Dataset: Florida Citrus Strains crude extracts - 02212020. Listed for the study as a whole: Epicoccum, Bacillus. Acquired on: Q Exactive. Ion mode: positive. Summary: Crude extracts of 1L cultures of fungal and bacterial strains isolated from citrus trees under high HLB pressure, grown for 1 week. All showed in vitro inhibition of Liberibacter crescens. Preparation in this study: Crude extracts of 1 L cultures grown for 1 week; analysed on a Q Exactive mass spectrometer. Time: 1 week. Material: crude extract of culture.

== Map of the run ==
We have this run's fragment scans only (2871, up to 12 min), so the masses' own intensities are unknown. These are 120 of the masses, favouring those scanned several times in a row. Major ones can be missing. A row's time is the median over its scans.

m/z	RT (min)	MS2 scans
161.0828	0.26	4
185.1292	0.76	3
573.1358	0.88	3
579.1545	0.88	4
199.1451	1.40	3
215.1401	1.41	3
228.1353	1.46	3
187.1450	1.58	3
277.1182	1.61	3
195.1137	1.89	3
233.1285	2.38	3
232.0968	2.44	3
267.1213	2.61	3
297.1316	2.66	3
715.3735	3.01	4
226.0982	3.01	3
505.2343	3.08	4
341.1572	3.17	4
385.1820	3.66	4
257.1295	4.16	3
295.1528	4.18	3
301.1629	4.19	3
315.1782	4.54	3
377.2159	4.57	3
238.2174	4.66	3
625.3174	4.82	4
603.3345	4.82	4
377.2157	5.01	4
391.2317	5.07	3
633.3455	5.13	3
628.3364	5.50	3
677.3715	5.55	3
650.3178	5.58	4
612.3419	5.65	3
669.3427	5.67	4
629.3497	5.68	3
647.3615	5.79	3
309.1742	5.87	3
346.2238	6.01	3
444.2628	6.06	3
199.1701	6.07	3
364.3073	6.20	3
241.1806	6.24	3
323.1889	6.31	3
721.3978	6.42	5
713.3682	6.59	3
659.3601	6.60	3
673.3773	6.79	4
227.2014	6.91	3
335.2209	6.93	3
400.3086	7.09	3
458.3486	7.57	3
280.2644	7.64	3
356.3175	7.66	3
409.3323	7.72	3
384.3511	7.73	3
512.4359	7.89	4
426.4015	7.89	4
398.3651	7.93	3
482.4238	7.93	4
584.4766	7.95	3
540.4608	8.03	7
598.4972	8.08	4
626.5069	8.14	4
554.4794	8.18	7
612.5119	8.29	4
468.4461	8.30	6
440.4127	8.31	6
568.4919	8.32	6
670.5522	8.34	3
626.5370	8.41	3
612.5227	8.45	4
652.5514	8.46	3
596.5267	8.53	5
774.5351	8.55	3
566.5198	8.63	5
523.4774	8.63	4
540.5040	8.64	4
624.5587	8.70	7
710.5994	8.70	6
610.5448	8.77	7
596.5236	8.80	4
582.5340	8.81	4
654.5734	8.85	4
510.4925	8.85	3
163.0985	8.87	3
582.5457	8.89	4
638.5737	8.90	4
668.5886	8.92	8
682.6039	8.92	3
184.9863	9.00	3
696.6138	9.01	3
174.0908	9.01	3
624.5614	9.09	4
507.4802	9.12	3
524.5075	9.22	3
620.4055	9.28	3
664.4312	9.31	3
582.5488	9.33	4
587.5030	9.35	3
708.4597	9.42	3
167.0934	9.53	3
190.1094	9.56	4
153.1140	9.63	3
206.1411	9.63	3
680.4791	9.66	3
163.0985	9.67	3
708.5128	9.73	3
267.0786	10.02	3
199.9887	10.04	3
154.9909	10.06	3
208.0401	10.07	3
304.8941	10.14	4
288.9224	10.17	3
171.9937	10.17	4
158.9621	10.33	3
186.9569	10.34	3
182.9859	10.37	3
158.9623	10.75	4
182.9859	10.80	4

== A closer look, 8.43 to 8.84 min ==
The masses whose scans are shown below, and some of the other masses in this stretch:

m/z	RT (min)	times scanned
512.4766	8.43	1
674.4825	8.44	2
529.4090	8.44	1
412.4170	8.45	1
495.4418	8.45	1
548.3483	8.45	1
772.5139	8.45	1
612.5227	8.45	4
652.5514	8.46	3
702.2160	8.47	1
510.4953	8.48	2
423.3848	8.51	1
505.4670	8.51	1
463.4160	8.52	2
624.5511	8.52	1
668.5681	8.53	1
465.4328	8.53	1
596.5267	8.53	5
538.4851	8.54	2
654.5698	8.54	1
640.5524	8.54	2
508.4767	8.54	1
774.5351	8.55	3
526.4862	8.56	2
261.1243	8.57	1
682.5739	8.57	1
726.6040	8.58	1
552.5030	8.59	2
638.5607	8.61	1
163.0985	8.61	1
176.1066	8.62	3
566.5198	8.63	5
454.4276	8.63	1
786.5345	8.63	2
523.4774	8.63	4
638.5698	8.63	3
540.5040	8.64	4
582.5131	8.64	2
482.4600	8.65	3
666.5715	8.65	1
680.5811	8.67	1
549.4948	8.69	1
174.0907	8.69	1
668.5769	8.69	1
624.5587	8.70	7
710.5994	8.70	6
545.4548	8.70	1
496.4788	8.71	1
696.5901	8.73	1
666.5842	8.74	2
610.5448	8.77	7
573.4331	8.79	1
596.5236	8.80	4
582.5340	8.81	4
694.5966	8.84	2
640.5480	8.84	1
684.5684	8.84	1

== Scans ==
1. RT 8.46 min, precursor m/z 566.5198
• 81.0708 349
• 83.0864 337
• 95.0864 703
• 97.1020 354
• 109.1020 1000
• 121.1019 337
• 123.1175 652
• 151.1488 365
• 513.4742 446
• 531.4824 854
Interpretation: Precursor loses H2O + NH3 to 531.4824. By mass alone: 151.1488 C11H19+, 123.1175 C9H15+, 121.1019 C9H13+, 109.1020 C8H13+, 97.1020 C7H13+, 95.0864 C7H11+, 83.0864 C6H11+, 81.0708 C6H9+. No confident formula. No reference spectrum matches.

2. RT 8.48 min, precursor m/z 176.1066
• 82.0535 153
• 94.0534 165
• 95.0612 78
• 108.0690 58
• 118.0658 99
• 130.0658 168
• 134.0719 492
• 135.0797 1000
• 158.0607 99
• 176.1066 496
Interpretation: Precursor loses C2H6O to 130.0658. By mass alone: 134.0719 C7H8N3+, 130.0658 C9H8N+, 118.0658 C8H8N+. No confident formula. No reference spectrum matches.

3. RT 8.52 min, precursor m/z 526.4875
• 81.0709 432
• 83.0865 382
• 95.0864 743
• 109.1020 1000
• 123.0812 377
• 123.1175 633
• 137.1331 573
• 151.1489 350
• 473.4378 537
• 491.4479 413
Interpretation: Ion C32H64NO4+, likely [M+NH4]+ of C32H60O4; structure open.
Possible structures for C32H60O4 [M+NH4]+ (probability): 0.10 [4,5-dimethyl-1-(6-oxooxan-2-yl)tricosan-2-yl] acetate, CCCCCCCCCCCCCCCCCCC(C)C(C)CC(CC1CCCC(=O)O1)OC(C)=O; 0.90 something else
Peak assignments: m/z 491.4479 C32H59O3+; m/z 473.4378 C32H57O2+; m/z 151.1489 C11H19+; m/z 137.1331 C10H17+; m/z 123.1175 C9H15+; m/z 123.0812 C8H11O+; m/z 109.1020 C8H13+; m/z 95.0864 C7H11+; m/z 83.0865 C6H11+; m/z 81.0709 C6H9+

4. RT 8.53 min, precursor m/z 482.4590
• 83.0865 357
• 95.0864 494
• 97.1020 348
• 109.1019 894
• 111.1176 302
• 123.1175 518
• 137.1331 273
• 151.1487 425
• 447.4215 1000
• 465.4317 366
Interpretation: Ion formula C30H60NO3+; adduct and structure open.
Peak assignments: m/z 465.4317 C30H57O3+; m/z 447.4215 C30H55O2+; m/z 151.1487 C11H19+; m/z 137.1331 C10H17+; m/z 123.1175 C9H15+; m/z 111.1176 C8H15+; m/z 109.1019 C8H13+; m/z 97.1020 C7H13+; m/z 95.0864 C7H11+; m/z 83.0865 C6H11+

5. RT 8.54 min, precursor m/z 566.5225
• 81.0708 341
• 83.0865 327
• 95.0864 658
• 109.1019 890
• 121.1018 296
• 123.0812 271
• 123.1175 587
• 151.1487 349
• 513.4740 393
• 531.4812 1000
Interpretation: By mass alone: 151.1487 C11H19+, 123.1175 C9H15+, 123.0812 C8H11O+, 121.1018 C9H13+, 109.1019 C8H13+, 95.0864 C7H11+, 83.0865 C6H11+, 81.0708 C6H9+. No confident formula. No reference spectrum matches.

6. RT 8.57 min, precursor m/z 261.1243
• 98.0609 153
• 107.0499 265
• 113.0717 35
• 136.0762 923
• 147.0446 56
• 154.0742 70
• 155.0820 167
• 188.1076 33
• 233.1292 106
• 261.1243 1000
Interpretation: cyclo(tyrosyl-prolyl), C14H16N2O3, [M+H]+, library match (level 2). SMILES O=C1NC(Cc2ccc(O)cc2)C(=O)N2CCCC12.
Peak assignments: m/z 261.1243 C14H17N2O3+ (precursor); m/z 233.1292 C13H17N2O2+; m/z 188.1076 C12H14NO+; m/z 155.0820 C7H11N2O2+ (piece *C1NC(=O)C2CCCN2C1=O); m/z 147.0446 C9H7O2+; m/z 136.0762 C8H10NO+ tyrosine immonium; m/z 113.0717 C5H9N2O+; m/z 107.0499 C7H7O+ hydroxybenzyl; m/z 98.0609 C5H8NO+

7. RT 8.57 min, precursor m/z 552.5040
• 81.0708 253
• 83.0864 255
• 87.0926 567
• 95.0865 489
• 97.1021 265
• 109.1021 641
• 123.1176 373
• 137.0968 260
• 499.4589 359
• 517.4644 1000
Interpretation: Tentative composition C34H66NO4+.
Peak assignments: m/z 517.4644 C34H61O3+; m/z 137.0968 C9H13O+; m/z 123.1176 C9H15+; m/z 109.1021 C8H13+; m/z 97.1021 C7H13+; m/z 95.0865 C7H11+; m/z 83.0864 C6H11+; m/z 81.0708 C6H9+

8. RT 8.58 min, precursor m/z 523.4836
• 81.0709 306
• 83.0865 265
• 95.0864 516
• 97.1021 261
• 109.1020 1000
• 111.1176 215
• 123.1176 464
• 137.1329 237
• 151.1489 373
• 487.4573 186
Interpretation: Tentative composition C32H63N2O3+. Another ion of the same compound would help confirm this.
Peak assignments: m/z 151.1489 C11H19+; m/z 137.1329 C10H17+; m/z 123.1176 C9H15+; m/z 111.1176 C8H15+; m/z 109.1020 C8H13+; m/z 97.1021 C7H13+; m/z 95.0864 C7H11+; m/z 83.0865 C6H11+; m/z 81.0709 C6H9+

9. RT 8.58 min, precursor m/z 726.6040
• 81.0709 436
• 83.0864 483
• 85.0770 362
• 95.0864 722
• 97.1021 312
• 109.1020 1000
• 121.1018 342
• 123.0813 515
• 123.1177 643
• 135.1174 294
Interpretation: By mass alone: 135.1174 C10H15+, 123.1177 C9H15+, 123.0813 C8H11O+, 121.1018 C9H13+, 109.1020 C8H13+, 97.1021 C7H13+, 95.0864 C7H11+, 85.0770 C4H9N2+, 83.0864 C6H11+, 81.0709 C6H9+. Candidate ion formulas, none certain: C46H80NO5+ 0.35. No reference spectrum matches.

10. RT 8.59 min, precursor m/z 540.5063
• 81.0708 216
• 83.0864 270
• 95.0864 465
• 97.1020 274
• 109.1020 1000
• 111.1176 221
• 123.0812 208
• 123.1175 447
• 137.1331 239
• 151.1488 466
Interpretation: By mass alone: 151.1488 C11H19+, 137.1331 C10H17+, 123.1175 C9H15+, 123.0812 C8H11O+, 111.1176 C8H15+, 109.1020 C8H13+, 97.1020 C7H13+, 95.0864 C7H11+, 83.0864 C6H11+, 81.0708 C6H9+. No confident formula. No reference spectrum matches.

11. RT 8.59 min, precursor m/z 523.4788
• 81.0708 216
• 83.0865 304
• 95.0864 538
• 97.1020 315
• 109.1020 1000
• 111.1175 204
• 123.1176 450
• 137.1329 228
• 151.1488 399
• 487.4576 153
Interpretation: Precursor loses 2 H2O to 487.4576. By mass alone: 151.1488 C11H19+, 137.1329 C10H17+, 123.1176 C9H15+, 111.1175 C8H15+, 109.1020 C8H13+, 97.1020 C7H13+, 95.0864 C7H11+, 83.0865 C6H11+, 81.0708 C6H9+. No confident formula. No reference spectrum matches.

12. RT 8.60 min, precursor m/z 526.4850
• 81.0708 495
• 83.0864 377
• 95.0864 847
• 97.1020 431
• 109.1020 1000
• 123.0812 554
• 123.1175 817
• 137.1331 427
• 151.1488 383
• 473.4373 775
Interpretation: Ion formula C32H64NO4+; adduct and structure open.
Peak assignments: m/z 473.4373 C32H57O2+; m/z 151.1488 C11H19+; m/z 137.1331 C10H17+; m/z 123.1175 C9H15+; m/z 123.0812 C8H11O+; m/z 109.1020 C8H13+; m/z 97.1020 C7H13+; m/z 95.0864 C7H11+; m/z 83.0864 C6H11+; m/z 81.0708 C6H9+

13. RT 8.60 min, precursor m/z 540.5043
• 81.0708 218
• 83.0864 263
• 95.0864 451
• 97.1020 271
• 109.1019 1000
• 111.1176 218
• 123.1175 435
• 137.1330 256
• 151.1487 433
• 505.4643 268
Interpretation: By mass alone: 151.1487 C11H19+, 137.1330 C10H17+, 123.1175 C9H15+, 111.1176 C8H15+, 109.1019 C8H13+, 97.1020 C7H13+, 95.0864 C7H11+, 83.0864 C6H11+, 81.0708 C6H9+. No confident formula. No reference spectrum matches.

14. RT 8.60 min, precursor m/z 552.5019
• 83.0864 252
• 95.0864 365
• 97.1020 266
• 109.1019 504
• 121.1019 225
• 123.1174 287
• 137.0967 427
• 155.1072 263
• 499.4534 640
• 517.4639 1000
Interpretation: Tentative composition C34H66NO4+.
Peak assignments: m/z 517.4639 C34H61O3+; m/z 499.4534 C34H59O2+; m/z 155.1072 C9H15O2+; m/z 137.0967 C9H13O+; m/z 123.1174 C9H15+; m/z 121.1019 C9H13+; m/z 109.1019 C8H13+; m/z 97.1020 C7H13+; m/z 95.0864 C7H11+; m/z 83.0864 C6H11+

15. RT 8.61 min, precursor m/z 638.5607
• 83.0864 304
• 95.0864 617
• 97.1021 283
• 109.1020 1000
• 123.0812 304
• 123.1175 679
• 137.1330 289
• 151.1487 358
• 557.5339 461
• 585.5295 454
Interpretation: By mass alone: 151.1487 C11H19+, 137.1330 C10H17+, 123.1175 C9H15+, 123.0812 C8H11O+, 109.1020 C8H13+, 97.1021 C7H13+, 95.0864 C7H11+, 83.0864 C6H11+. No confident formula. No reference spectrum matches.

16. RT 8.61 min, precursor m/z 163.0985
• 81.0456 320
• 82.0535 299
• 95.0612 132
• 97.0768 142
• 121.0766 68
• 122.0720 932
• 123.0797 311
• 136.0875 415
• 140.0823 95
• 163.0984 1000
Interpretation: Ion formula C8H11N4+; adduct and structure open.
Peak assignments: m/z 163.0984 C8H11N4+ (precursor); m/z 136.0875 C7H10N3+; m/z 123.0797 C6H9N3+•; m/z 122.0720 C6H8N3+; m/z 121.0766 C7H9N2+; m/z 97.0768 C5H9N2+; m/z 95.0612 C5H7N2+; m/z 81.0456 C4H5N2+

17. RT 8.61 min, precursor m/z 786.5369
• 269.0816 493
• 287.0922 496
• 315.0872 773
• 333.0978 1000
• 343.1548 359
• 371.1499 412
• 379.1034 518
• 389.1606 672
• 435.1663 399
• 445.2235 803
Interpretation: No confident formula. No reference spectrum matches.

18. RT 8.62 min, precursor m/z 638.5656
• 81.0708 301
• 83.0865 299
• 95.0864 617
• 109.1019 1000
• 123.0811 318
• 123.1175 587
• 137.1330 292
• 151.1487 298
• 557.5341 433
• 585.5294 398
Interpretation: By mass alone: 151.1487 C11H19+, 137.1330 C10H17+, 123.1175 C9H15+, 123.0811 C8H11O+, 109.1019 C8H13+, 95.0864 C7H11+, 83.0865 C6H11+, 81.0708 C6H9+. Candidate ion formulas, none certain: C39H77NO3P+ 0.10. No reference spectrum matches.

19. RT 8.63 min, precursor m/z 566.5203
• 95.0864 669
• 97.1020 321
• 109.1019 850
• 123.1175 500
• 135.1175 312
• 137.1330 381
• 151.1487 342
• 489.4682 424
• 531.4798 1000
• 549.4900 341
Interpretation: By mass alone: 151.1487 C11H19+, 137.1330 C10H17+, 135.1175 C10H15+, 123.1175 C9H15+, 109.1019 C8H13+, 97.1020 C7H13+, 95.0864 C7H11+. No confident formula. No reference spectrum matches.

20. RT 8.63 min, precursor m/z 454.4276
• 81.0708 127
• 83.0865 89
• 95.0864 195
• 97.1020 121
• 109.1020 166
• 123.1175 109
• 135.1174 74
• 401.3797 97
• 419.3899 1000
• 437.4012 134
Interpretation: Ion C28H56NO3+; neutral C28H55NO3, RDBE 2; structure open.
Peak assignments: m/z 437.4012 C28H53O3+; m/z 419.3899 C28H51O2+; m/z 401.3797 C28H49O+; m/z 135.1174 C10H15+; m/z 123.1175 C9H15+; m/z 109.1020 C8H13+; m/z 97.1020 C7H13+; m/z 95.0864 C7H11+; m/z 83.0865 C6H11+; m/z 81.0708 C6H9+

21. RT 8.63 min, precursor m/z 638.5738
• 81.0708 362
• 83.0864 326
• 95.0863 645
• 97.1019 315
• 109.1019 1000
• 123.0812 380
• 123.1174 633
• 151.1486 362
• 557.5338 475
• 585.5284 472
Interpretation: Ion C39H76NO5+, likely [M+NH4]+ of C39H72O5; structure open.
Peak assignments: m/z 585.5284 C39H69O3+; m/z 557.5338 C38H69O2+; m/z 151.1486 C11H19+; m/z 123.1174 C9H15+; m/z 123.0812 C8H11O+; m/z 109.1019 C8H13+; m/z 97.1019 C7H13+; m/z 95.0863 C7H11+; m/z 83.0864 C6H11+; m/z 81.0708 C6H9+

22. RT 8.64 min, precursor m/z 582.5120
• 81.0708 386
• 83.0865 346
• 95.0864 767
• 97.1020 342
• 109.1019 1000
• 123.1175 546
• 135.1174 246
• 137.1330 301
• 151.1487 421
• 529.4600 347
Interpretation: Tentative composition C35H68NO5+. This scan alone may not settle the call.
Peak assignments: m/z 151.1487 C11H19+; m/z 137.1330 C10H17+; m/z 135.1174 C10H15+; m/z 123.1175 C9H15+; m/z 109.1019 C8H13+; m/z 97.1020 C7H13+; m/z 95.0864 C7H11+; m/z 83.0865 C6H11+; m/z 81.0708 C6H9+

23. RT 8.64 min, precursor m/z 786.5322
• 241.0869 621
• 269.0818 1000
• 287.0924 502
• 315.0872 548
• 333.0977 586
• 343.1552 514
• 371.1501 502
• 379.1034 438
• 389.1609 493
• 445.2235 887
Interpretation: No confident formula. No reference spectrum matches.

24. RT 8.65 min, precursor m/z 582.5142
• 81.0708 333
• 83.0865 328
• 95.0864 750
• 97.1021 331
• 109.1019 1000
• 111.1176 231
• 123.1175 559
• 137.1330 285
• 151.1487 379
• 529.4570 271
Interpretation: Tentative composition C35H68NO5+. This scan alone may not settle the call.
Peak assignments: m/z 151.1487 C11H19+; m/z 137.1330 C10H17+; m/z 123.1175 C9H15+; m/z 111.1176 C8H15+; m/z 109.1019 C8H13+; m/z 97.1021 C7H13+; m/z 95.0864 C7H11+; m/z 83.0865 C6H11+; m/z 81.0708 C6H9+

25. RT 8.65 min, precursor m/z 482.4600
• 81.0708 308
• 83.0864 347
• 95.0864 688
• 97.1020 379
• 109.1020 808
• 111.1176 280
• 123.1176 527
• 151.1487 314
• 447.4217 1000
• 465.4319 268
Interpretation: Ion C30H60NO3+, likely [M+NH4]+ of C30H56O3; structure open.
Peak assignments: m/z 465.4319 C30H57O3+; m/z 447.4217 C30H55O2+; m/z 151.1487 C11H19+; m/z 123.1176 C9H15+; m/z 111.1176 C8H15+; m/z 109.1020 C8H13+; m/z 97.1020 C7H13+; m/z 95.0864 C7H11+; m/z 83.0864 C6H11+; m/z 81.0708 C6H9+

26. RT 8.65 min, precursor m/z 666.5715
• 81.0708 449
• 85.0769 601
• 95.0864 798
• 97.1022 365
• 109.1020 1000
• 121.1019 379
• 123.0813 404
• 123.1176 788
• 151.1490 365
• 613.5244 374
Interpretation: By mass alone: 151.1490 C11H19+, 123.1176 C9H15+, 123.0813 C8H11O+, 121.1019 C9H13+, 109.1020 C8H13+, 97.1022 C7H13+, 95.0864 C7H11+, 85.0769 C4H9N2+, 81.0708 C6H9+. No confident formula. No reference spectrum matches.

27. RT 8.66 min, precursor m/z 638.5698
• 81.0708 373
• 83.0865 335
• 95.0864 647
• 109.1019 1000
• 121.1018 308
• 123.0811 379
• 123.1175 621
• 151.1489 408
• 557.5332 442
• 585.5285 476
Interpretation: By mass alone: 151.1489 C11H19+, 123.1175 C9H15+, 123.0811 C8H11O+, 121.1018 C9H13+, 109.1019 C8H13+, 95.0864 C7H11+, 83.0865 C6H11+, 81.0708 C6H9+. No confident formula. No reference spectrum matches.

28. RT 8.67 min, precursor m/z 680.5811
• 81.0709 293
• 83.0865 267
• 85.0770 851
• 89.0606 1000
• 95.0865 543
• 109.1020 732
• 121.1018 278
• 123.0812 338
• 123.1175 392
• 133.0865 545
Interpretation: By mass alone: 133.0865 C6H13O3+, 123.1175 C9H15+, 123.0812 C8H11O+, 121.1018 C9H13+, 109.1020 C8H13+, 95.0865 C7H11+, 89.0606 C4H9O2+, 85.0770 C4H9N2+, 83.0865 C6H11+, 81.0709 C6H9+. No confident formula. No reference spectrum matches.

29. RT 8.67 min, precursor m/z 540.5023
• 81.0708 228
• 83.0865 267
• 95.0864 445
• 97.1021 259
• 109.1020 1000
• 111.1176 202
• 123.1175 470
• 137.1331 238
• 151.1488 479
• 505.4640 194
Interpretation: Candidate ion formulas, none certain: C33H66NO4+ 0.71. Assuming C33H66NO4+: peaks explained: 505.4640 C33H61O3+, 151.1488 C11H19+, 137.1331 C10H17+, 123.1175 C9H15+, 111.1176 C8H15+, 109.1020 C8H13+, 97.1021 C7H13+, 95.0864 C7H11+, 83.0865 C6H11+, 81.0708 C6H9+. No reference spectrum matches.

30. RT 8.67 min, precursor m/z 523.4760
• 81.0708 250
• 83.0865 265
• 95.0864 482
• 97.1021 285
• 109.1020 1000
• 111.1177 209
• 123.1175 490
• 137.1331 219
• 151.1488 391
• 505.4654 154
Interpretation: Tentative composition C33H63O4+.
Peak assignments: m/z 505.4654 C33H61O3+; m/z 151.1488 C11H19+; m/z 137.1331 C10H17+; m/z 123.1175 C9H15+; m/z 111.1177 C8H15+; m/z 109.1020 C8H13+; m/z 97.1021 C7H13+; m/z 95.0864 C7H11+; m/z 83.0865 C6H11+; m/z 81.0708 C6H9+

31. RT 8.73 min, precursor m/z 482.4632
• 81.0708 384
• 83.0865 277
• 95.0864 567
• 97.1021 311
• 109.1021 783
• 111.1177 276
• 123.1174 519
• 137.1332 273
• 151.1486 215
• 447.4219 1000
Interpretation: By mass alone: 151.1486 C11H19+, 137.1332 C10H17+, 123.1174 C9H15+, 111.1177 C8H15+, 109.1021 C8H13+, 97.1021 C7H13+, 95.0864 C7H11+, 83.0865 C6H11+, 81.0708 C6H9+. No confident formula. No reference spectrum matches.

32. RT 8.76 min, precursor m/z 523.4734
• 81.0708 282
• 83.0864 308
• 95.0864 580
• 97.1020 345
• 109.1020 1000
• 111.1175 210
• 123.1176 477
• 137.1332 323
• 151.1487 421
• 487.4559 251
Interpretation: Tentative composition C33H63O4+.
Peak assignments: m/z 151.1487 C11H19+; m/z 137.1332 C10H17+; m/z 123.1176 C9H15+; m/z 111.1175 C8H15+; m/z 109.1020 C8H13+; m/z 97.1020 C7H13+; m/z 95.0864 C7H11+; m/z 83.0864 C6H11+; m/z 81.0708 C6H9+

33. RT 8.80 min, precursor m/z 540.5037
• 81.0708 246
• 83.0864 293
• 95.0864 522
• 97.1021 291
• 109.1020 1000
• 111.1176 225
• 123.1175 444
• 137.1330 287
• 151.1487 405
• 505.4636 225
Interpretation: By mass alone: 151.1487 C11H19+, 137.1330 C10H17+, 123.1175 C9H15+, 111.1176 C8H15+, 109.1020 C8H13+, 97.1021 C7H13+, 95.0864 C7H11+, 83.0864 C6H11+, 81.0708 C6H9+. No confident formula. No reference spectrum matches.

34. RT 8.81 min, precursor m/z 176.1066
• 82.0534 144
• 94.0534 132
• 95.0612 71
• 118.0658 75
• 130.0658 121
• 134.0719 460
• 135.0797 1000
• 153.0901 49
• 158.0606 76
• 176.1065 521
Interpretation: Precursor loses C2H6O to 130.0658. By mass alone: 134.0719 C7H8N3+, 130.0658 C9H8N+, 118.0658 C8H8N+. No confident formula. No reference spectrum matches.

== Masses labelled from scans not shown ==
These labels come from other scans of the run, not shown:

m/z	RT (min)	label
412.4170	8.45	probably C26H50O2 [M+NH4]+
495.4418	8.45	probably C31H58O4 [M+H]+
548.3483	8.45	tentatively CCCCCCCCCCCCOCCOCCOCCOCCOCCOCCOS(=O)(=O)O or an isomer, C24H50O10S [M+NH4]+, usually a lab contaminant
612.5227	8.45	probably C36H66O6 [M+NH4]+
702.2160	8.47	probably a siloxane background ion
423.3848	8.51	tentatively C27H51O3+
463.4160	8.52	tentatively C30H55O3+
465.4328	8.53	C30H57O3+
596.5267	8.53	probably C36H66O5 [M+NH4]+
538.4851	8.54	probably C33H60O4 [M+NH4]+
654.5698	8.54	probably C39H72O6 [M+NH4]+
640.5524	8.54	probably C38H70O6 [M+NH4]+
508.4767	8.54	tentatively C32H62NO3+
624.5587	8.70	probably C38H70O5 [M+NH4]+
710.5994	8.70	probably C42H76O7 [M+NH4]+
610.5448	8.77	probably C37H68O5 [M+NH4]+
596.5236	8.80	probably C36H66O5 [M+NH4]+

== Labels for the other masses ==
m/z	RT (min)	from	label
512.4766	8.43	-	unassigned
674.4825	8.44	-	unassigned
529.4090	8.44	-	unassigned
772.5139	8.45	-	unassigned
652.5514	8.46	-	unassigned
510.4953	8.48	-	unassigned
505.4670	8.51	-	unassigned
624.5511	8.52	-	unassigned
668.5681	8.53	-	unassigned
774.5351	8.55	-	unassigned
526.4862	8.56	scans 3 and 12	probably C32H60O4 [M+NH4]+
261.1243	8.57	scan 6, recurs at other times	putatively cyclo(tyrosyl-prolyl), C14H16N2O3 [M+H]+ (perhaps background, or a peak's tail)
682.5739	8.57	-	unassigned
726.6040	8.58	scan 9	unassigned
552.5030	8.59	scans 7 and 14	tentatively C34H66NO4+
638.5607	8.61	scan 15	unassigned
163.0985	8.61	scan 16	C8H11N4+
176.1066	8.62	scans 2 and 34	unassigned
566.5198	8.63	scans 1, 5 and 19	unassigned
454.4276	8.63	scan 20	C28H56NO3+
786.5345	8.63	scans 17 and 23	unassigned
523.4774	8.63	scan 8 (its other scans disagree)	tentatively C32H63N2O3+
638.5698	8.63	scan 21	probably C39H72O5 [M+NH4]+
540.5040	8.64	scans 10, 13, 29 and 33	unassigned
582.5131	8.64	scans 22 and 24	tentatively C35H68NO5+
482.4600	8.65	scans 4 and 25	probably C30H56O3 [M+NH4]+
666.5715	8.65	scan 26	unassigned
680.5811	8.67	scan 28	unassigned
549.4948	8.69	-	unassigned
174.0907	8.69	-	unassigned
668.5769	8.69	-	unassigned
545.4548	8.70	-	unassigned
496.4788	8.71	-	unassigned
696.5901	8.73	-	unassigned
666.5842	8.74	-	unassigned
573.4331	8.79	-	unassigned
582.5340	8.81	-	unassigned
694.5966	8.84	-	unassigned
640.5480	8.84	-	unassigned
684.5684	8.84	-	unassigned